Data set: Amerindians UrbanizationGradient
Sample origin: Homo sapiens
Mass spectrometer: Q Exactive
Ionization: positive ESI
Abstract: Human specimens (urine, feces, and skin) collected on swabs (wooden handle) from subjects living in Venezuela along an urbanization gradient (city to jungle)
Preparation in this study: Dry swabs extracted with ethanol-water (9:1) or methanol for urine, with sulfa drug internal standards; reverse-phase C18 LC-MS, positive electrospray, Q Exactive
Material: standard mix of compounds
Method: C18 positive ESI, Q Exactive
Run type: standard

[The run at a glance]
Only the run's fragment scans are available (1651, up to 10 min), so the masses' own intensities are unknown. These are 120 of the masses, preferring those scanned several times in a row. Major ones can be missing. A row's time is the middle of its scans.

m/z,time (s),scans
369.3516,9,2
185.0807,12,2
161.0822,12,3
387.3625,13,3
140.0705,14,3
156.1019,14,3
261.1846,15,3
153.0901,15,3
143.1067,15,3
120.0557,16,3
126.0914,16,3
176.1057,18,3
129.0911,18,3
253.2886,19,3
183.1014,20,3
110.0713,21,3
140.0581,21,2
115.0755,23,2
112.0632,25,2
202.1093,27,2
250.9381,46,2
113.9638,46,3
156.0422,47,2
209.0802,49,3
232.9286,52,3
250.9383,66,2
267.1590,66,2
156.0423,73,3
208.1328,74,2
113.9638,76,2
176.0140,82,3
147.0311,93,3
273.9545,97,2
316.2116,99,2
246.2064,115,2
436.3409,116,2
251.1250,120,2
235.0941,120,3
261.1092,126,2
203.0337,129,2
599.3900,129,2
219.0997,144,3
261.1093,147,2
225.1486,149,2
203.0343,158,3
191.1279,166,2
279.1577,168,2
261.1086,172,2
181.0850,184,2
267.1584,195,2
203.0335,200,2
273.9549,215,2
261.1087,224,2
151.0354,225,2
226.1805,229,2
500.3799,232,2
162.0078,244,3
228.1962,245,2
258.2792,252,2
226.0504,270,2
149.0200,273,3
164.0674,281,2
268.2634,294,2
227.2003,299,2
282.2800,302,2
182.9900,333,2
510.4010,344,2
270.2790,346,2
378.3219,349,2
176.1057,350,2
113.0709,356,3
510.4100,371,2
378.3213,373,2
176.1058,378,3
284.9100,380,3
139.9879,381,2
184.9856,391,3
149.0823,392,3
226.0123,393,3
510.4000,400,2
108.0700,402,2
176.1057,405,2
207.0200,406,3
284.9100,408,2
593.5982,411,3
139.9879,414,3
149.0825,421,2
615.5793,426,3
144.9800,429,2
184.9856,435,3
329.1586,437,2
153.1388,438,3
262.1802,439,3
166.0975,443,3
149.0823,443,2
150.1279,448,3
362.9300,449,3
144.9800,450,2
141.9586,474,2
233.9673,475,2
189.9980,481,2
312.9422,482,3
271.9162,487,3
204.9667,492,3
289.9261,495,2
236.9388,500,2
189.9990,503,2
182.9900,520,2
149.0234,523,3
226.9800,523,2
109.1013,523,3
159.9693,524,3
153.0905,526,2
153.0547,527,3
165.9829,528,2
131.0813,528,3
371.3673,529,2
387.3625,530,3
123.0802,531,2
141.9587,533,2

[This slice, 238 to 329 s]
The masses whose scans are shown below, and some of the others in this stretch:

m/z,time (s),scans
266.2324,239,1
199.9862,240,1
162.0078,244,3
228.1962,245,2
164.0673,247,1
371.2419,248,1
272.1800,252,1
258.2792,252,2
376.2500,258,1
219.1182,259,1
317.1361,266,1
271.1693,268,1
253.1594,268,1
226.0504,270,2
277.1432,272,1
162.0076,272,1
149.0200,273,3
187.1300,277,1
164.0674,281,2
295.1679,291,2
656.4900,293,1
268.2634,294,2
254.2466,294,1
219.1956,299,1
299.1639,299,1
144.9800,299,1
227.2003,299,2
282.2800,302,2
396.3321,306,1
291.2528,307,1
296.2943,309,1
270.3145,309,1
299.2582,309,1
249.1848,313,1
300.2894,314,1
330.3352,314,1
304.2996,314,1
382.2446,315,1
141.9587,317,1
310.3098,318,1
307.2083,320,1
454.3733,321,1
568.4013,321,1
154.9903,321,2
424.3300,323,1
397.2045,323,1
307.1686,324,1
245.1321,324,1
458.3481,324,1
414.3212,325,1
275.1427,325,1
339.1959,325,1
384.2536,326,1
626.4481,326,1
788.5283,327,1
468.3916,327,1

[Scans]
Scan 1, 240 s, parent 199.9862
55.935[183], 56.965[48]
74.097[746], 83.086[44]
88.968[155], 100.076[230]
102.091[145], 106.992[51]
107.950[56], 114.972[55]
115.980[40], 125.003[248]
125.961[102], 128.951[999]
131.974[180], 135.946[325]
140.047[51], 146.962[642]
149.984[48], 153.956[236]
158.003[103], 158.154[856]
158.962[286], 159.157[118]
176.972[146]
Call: Reads as inorganic or metal-containing ion.

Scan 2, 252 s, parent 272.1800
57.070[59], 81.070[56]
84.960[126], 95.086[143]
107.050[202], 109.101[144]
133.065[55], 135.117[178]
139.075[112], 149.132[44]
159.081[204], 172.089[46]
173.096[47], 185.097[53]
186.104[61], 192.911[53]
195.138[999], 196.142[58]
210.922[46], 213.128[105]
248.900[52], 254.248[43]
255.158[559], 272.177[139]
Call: Fragments with one fitting formula: 135.117 C10H15+, 109.101 C8H13+, 95.086 C7H11+, 81.070 C6H9+, 57.070 C4H9+.

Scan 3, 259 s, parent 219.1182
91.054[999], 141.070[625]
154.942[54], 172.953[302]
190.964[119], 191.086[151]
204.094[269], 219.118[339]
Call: Tentative composition C17H15+. This spectrum alone may not be enough to confirm it.
Peaks:
  m/z 219.118 C17H15+ (precursor)
  m/z 204.094 C16H12+•
  m/z 191.086 C15H11+ loss of C2H4
  m/z 141.070 C11H9+ loss of C6H6
  m/z 91.054 C7H7+

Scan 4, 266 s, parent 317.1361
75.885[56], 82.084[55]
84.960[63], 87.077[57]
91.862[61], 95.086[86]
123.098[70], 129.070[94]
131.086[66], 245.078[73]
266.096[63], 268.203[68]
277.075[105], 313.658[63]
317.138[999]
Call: Ion formula C16H22NaO5+; adduct and structure open. This scan alone may not settle the call.

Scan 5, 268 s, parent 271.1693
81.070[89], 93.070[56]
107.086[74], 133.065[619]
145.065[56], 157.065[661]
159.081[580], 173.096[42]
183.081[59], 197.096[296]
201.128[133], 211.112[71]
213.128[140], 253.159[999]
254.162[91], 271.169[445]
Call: [M+H]+ of Estrone (C18H22O2); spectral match. C1Cc2cc(O)ccc2C2CCC3(C)C(=O)CCC3C12 Isomers are not excluded.
Peaks:
  m/z 271.169 C18H23O2+ (precursor)
  m/z 253.159 C18H21O+ loss of H2O
  m/z 213.128 C15H17O+ loss of C3H6O
  m/z 211.112 C15H15O+ loss of C3H8O
  m/z 201.128 C14H17O+ loss of C4H6O
  m/z 197.096 C14H13O+ loss of C4H10O
  m/z 183.081 C13H11O+ loss of C5H12O
  m/z 173.096 C12H13O+ loss of C6H10O
  m/z 159.081 C11H11O+
  m/z 157.065 C11H9O+
  m/z 145.065 C10H9O+
  m/z 133.065 C9H9O+
  m/z 107.086 C8H11+
  m/z 93.070 C7H9+
  m/z 81.070 C6H9+

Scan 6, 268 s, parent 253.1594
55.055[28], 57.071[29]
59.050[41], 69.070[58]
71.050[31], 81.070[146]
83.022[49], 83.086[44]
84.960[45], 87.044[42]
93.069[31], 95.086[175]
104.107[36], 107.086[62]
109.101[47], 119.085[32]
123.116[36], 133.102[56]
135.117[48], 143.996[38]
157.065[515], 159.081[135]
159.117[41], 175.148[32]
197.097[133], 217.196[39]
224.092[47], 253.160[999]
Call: Appears at about the same time as scan 5, and together they fit one molecule, C18H22O2, as [M+H]+ there and [M+H-H2O]+ here. That would make the ion C18H21O+.
Possible structures (probability):
  CC12CCCC1C1C=C=c3cc(O)ccc3=C1CC2 as [M+H]+: 0.09
  CC12CCC3c4ccc(O)cc4C=CC3C1CCC2O as [M+H-H2O]+: 0.04
  none of these: 0.87
Peaks:
  m/z 253.160 C18H21O+ (precursor)
  m/z 197.097 C14H13O+ loss of C4H8
  m/z 159.117 C12H15+ loss of C6H6O
  m/z 159.081 C11H11O+ loss of C7H10
  m/z 157.065 C11H9O+ loss of C7H12
  m/z 135.117 C10H15+
  m/z 133.102 C10H13+
  m/z 119.085 C9H11+
  m/z 109.101 C8H13+
  m/z 107.086 C8H11+
  m/z 95.086 C7H11+
  m/z 93.069 C7H9+
  m/z 83.086 C6H11+
  m/z 81.070 C6H9+
  m/z 71.050 C4H7O+
  m/z 69.070 C5H9+
  m/z 59.050 C3H7O+
  m/z 57.071 C4H9+
  m/z 55.055 C4H7+

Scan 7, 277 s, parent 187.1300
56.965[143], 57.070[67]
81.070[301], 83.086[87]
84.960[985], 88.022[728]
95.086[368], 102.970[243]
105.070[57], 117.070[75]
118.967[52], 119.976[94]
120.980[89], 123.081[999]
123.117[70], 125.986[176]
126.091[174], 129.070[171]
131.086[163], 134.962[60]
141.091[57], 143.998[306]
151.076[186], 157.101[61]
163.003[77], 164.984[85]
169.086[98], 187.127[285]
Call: Fragments with one fitting formula: 141.091 C8H13O2+.

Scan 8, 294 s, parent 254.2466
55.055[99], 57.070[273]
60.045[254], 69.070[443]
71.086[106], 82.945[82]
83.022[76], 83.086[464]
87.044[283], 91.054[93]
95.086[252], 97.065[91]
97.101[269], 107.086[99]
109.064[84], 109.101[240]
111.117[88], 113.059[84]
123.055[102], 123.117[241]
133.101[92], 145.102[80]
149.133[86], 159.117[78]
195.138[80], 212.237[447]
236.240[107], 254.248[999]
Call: Tentative composition C16H32NO+. Another ion of the same compound would help confirm this.
Peaks:
  m/z 254.248 C16H32NO+ (precursor)
  m/z 212.237 C14H30N+ loss of C2H2O
  m/z 133.101 C10H13+
  m/z 123.117 C9H15+
  m/z 111.117 C8H15+
  m/z 109.101 C8H13+
  m/z 109.064 C7H9O+
  m/z 107.086 C8H11+
  m/z 97.101 C7H13+
  m/z 97.065 C6H9O+
  m/z 95.086 C7H11+
  m/z 91.054 C7H7+
  m/z 83.086 C6H11+
  m/z 71.086 C5H11+
  m/z 69.070 C5H9+
  m/z 60.045 C2H6NO+
  m/z 57.070 C4H9+
  m/z 55.055 C4H7+

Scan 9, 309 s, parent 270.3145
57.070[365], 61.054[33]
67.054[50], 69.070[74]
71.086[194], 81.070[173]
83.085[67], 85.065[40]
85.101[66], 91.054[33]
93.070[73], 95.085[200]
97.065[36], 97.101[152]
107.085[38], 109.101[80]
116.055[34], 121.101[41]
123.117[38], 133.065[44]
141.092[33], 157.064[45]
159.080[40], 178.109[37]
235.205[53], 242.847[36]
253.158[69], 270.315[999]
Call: Ion formula C18H40N+; adduct and structure open.

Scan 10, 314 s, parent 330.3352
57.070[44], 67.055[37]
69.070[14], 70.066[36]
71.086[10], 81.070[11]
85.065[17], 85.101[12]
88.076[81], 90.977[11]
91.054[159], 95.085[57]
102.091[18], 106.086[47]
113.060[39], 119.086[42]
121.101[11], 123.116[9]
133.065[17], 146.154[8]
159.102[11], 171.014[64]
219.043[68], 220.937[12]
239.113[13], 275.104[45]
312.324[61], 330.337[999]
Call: Tentative composition C20H44NO2+. This scan alone may not settle the call.

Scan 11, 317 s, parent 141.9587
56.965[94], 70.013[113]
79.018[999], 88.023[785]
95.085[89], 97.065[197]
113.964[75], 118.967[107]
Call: Unknown.

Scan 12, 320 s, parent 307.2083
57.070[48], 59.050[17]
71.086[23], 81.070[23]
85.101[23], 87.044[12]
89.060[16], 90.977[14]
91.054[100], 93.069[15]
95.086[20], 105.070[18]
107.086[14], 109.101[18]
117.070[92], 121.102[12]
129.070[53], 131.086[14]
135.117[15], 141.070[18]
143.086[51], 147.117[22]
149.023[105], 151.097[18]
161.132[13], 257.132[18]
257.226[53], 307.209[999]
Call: Fragments with one fitting formula: 161.132 C12H17+, 147.117 C11H15+, 135.117 C10H15+, 131.086 C10H11+, 121.102 C9H13+, 117.070 C9H9+, 109.101 C8H13+, 107.086 C8H11+, 105.070 C8H9+, 95.086 C7H11+, 93.069 C7H9+, 91.054 C7H7+, 89.060 C4H9O2+, 87.044 C4H7O2+, 85.101 C6H13+, 81.070 C6H9+, 71.086 C5H11+, 59.050 C3H7O+, 57.070 C4H9+.

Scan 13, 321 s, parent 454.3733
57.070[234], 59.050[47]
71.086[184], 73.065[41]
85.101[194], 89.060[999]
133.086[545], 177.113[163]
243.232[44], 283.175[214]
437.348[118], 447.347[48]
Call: [M+NH4]+ of C23H48O7; a weak lead is CCCCCCCCCCCOCCOCCOCCOCCOCCOCCO or something close to it.
Peaks:
  m/z 437.348 C23H49O7+ loss of NH3
  m/z 283.175 C12H27O7+
  m/z 243.232 C15H31O2+
  m/z 177.113 C8H17O4+
  m/z 133.086 C6H13O3+
  m/z 89.060 C4H9O2+
  m/z 85.101 C6H13+
  m/z 73.065 C4H9O+
  m/z 71.086 C5H11+
  m/z 59.050 C3H7O+
  m/z 57.070 C4H9+

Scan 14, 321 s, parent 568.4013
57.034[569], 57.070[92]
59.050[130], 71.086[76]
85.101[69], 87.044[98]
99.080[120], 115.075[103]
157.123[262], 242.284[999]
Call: Ranked ion formulas (unconfirmed): C35H54NO5+, score 0.53. If C35H54NO5+: fragments: 242.284 C16H36N+, 157.123 C9H17O2+, 115.075 C6H11O2+, 99.080 C6H11O+, 87.044 C4H7O2+, 85.101 C6H13+, 71.086 C5H11+, 59.050 C3H7O+, 57.070 C4H9+, 57.034 C3H5O+.

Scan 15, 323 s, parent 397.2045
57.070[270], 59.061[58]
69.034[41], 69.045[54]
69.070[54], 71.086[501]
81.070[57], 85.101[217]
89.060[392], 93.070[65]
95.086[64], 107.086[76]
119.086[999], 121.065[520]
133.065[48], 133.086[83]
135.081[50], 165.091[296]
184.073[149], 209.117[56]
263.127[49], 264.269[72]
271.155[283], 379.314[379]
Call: Fragments with one fitting formula: 135.081 C9H11O+, 119.086 C9H11+, 107.086 C8H11+, 95.086 C7H11+, 93.070 C7H9+, 89.060 C4H9O2+, 85.101 C6H13+, 81.070 C6H9+, 71.086 C5H11+, 69.070 C5H9+, 69.045 C3H5N2+, 59.061 C2H7N2+, 57.070 C4H9+. Ranked ion formulas (unconfirmed): C21H33O5S+, score 0.22.

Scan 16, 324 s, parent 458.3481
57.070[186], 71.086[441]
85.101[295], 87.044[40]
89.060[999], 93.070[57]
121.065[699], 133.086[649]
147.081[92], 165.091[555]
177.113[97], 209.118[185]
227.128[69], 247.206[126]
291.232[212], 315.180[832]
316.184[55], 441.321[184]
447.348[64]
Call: C25H48NO6+; most likely C25H44O6 as [M+NH4]+. No structure assigned.
Possible structures for C25H44O6 [M+NH4]+ (probability):
  CCCCCCC(C)(C)c1ccc(OCCOCCOCCOCCOCCO)cc1: 0.28
  CCCCCCCCCc1ccc(OCCOCCOCCOCCOCCO)cc1: 0.14
  none of these: 0.58
Peaks:
  m/z 441.321 C25H45O6+ loss of NH3
  m/z 315.180 C16H27O6+
  m/z 247.206 C17H27O+
  m/z 227.128 C12H19O4+
  m/z 209.118 C12H17O3+
  m/z 165.091 C10H13O2+
  m/z 147.081 C10H11O+
  m/z 121.065 C8H9O+
  m/z 93.070 C7H9+
  m/z 87.044 C4H7O2+
  m/z 85.101 C6H13+
  m/z 71.086 C5H11+
  m/z 57.070 C4H9+

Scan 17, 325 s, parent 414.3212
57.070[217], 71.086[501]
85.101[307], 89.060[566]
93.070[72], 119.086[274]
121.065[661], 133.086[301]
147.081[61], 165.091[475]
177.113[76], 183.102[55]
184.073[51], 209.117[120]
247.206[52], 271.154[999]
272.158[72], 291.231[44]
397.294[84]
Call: [M+NH4]+ of C23H40O5; a weak lead is nonoxynol 4, CCCCCCCCCc1ccc(OCCOCCOCCOCCO)cc1 or something close to it.
Peaks:
  m/z 397.294 C23H41O5+ loss of NH3
  m/z 271.154 C14H23O5+
  m/z 209.117 C12H17O3+
  m/z 183.102 C10H15O3+
  m/z 165.091 C10H13O2+
  m/z 147.081 C10H11O+
  m/z 121.065 C8H9O+
  m/z 119.086 C9H11+
  m/z 93.070 C7H9+
  m/z 85.101 C6H13+
  m/z 71.086 C5H11+
  m/z 57.070 C4H9+

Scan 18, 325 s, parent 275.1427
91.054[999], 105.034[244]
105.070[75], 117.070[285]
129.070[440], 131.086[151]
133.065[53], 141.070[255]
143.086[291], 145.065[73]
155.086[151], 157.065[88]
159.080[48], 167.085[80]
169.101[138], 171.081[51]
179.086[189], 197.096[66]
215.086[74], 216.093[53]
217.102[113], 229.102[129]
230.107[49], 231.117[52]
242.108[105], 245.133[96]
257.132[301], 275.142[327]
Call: C20H19O+; most likely C20H18O as [M+H]+. No structure assigned.
Peaks:
  m/z 275.142 C20H19O+ (precursor)
  m/z 257.132 C20H17+ loss of H2O
  m/z 245.133 C19H17+ loss of CH2O
  m/z 242.108 C19H14+•
  m/z 231.117 C18H15+ loss of C2H4O
  m/z 229.102 C18H13+ loss of C2H6O
  m/z 217.102 C17H13+ loss of C3H6O
  m/z 215.086 C17H11+ loss of C3H8O
  m/z 197.096 C14H13O+ loss of C6H6
  m/z 179.086 C14H11+ loss of C6H8O
  m/z 171.081 C12H11O+
  m/z 169.101 C13H13+
  m/z 167.085 C13H11+
  m/z 159.080 C11H11O+
  m/z 157.065 C11H9O+
  m/z 155.086 C12H11+
  m/z 145.065 C10H9O+
  m/z 143.086 C11H11+
  m/z 141.070 C11H9+
  m/z 133.065 C9H9O+
  m/z 131.086 C10H11+
  m/z 129.070 C10H9+
  m/z 117.070 C9H9+
  m/z 105.070 C8H9+
  m/z 105.034 C7H5O+
  m/z 91.054 C7H7+

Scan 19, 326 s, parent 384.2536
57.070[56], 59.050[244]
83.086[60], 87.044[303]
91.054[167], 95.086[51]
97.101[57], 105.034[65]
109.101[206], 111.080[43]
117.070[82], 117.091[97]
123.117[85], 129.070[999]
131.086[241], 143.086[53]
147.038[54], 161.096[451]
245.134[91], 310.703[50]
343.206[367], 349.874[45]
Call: C24H34NO3+; most likely C24H30O3 as [M+NH4]+. No structure assigned.
Peaks:
  m/z 161.096 C11H13O+
  m/z 143.086 C11H11+
  m/z 131.086 C10H11+
  m/z 129.070 C10H9+
  m/z 123.117 C9H15+
  m/z 117.091 C6H13O2+
  m/z 117.070 C9H9+
  m/z 111.080 C7H11O+
  m/z 109.101 C8H13+
  m/z 105.034 C7H5O+
  m/z 97.101 C7H13+
  m/z 95.086 C7H11+
  m/z 91.054 C7H7+
  m/z 87.044 C4H7O2+
  m/z 83.086 C6H11+
  m/z 59.050 C3H7O+
  m/z 57.070 C4H9+

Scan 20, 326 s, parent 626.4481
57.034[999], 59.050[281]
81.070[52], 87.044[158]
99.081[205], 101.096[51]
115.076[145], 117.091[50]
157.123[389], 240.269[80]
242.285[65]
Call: C31H64NO11+; most likely C31H60O11 as [M+NH4]+. No structure assigned.
Peaks:
  m/z 242.285 C16H36N+
  m/z 240.269 C16H34N+
  m/z 157.123 C9H17O2+
  m/z 117.091 C6H13O2+
  m/z 115.076 C6H11O2+
  m/z 101.096 C6H13O+
  m/z 99.081 C6H11O+
  m/z 87.044 C4H7O2+
  m/z 81.070 C6H9+
  m/z 59.050 C3H7O+
  m/z 57.034 C3H5O+

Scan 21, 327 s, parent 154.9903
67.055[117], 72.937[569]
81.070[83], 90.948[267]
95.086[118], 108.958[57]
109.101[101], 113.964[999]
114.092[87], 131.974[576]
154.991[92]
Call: Reads as inorganic or metal-containing ion.

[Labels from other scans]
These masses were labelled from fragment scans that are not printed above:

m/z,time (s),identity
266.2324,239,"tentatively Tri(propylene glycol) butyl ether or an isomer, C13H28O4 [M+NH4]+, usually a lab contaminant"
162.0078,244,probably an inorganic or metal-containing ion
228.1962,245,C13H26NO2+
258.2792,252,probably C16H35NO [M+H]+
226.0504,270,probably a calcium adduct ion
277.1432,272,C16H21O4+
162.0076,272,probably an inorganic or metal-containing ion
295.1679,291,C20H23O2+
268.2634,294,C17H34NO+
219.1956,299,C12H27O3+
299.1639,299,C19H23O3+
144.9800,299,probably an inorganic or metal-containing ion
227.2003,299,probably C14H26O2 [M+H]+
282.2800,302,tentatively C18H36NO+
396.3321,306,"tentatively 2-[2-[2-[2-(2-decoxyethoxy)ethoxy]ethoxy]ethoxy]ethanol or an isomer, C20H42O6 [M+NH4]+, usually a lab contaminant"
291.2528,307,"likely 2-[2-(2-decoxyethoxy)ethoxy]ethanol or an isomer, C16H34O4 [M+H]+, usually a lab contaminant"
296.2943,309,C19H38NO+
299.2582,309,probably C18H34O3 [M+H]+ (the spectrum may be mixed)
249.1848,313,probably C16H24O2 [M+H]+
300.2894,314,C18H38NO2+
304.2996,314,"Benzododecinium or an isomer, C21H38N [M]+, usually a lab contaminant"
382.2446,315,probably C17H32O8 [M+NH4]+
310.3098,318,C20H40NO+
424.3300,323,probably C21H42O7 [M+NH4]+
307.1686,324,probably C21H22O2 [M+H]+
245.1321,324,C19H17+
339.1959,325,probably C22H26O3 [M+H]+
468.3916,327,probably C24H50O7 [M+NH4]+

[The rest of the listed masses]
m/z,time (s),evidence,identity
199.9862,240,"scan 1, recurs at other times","probably an inorganic or metal-containing ion (perhaps background, or a peak's tail)"
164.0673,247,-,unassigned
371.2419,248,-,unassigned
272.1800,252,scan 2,unassigned
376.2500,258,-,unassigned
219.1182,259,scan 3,tentatively C17H15+
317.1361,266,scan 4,probably C16H22NaO5+
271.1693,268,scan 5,"putatively Estrone, C18H22O2 [M+H]+"
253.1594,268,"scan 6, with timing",probably [M+H-H2O]+ of the molecule that gives 271.1693 (putatively Estrone)
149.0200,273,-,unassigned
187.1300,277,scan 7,unassigned
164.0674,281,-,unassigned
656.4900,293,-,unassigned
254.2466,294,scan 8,tentatively C16H32NO+
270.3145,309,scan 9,probably C18H40N+
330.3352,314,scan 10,tentatively C20H44NO2+
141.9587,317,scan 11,unassigned
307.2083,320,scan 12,unassigned
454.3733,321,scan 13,"tentatively CCCCCCCCCCCOCCOCCOCCOCCOCCOCCO or an isomer, C23H48O7 [M+NH4]+, usually a lab contaminant"
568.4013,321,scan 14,unassigned
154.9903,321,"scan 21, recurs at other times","probably an inorganic or metal-containing ion (perhaps background, or a peak's tail)"
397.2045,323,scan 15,unassigned
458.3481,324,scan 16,probably C25H44O6 [M+NH4]+
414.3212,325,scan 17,"tentatively nonoxynol 4 or an isomer, C23H40O5 [M+NH4]+, usually a lab contaminant"
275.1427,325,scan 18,probably C20H18O [M+H]+
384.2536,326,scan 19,probably C24H30O3 [M+NH4]+
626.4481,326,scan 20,probably C31H60O11 [M+NH4]+
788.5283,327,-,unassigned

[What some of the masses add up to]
- At 268 s, 2 masses probably come from one molecule, putatively Estrone (C18H22O2): 271.1693 [M+H]+ and 253.1594 [M+H-H2O]+.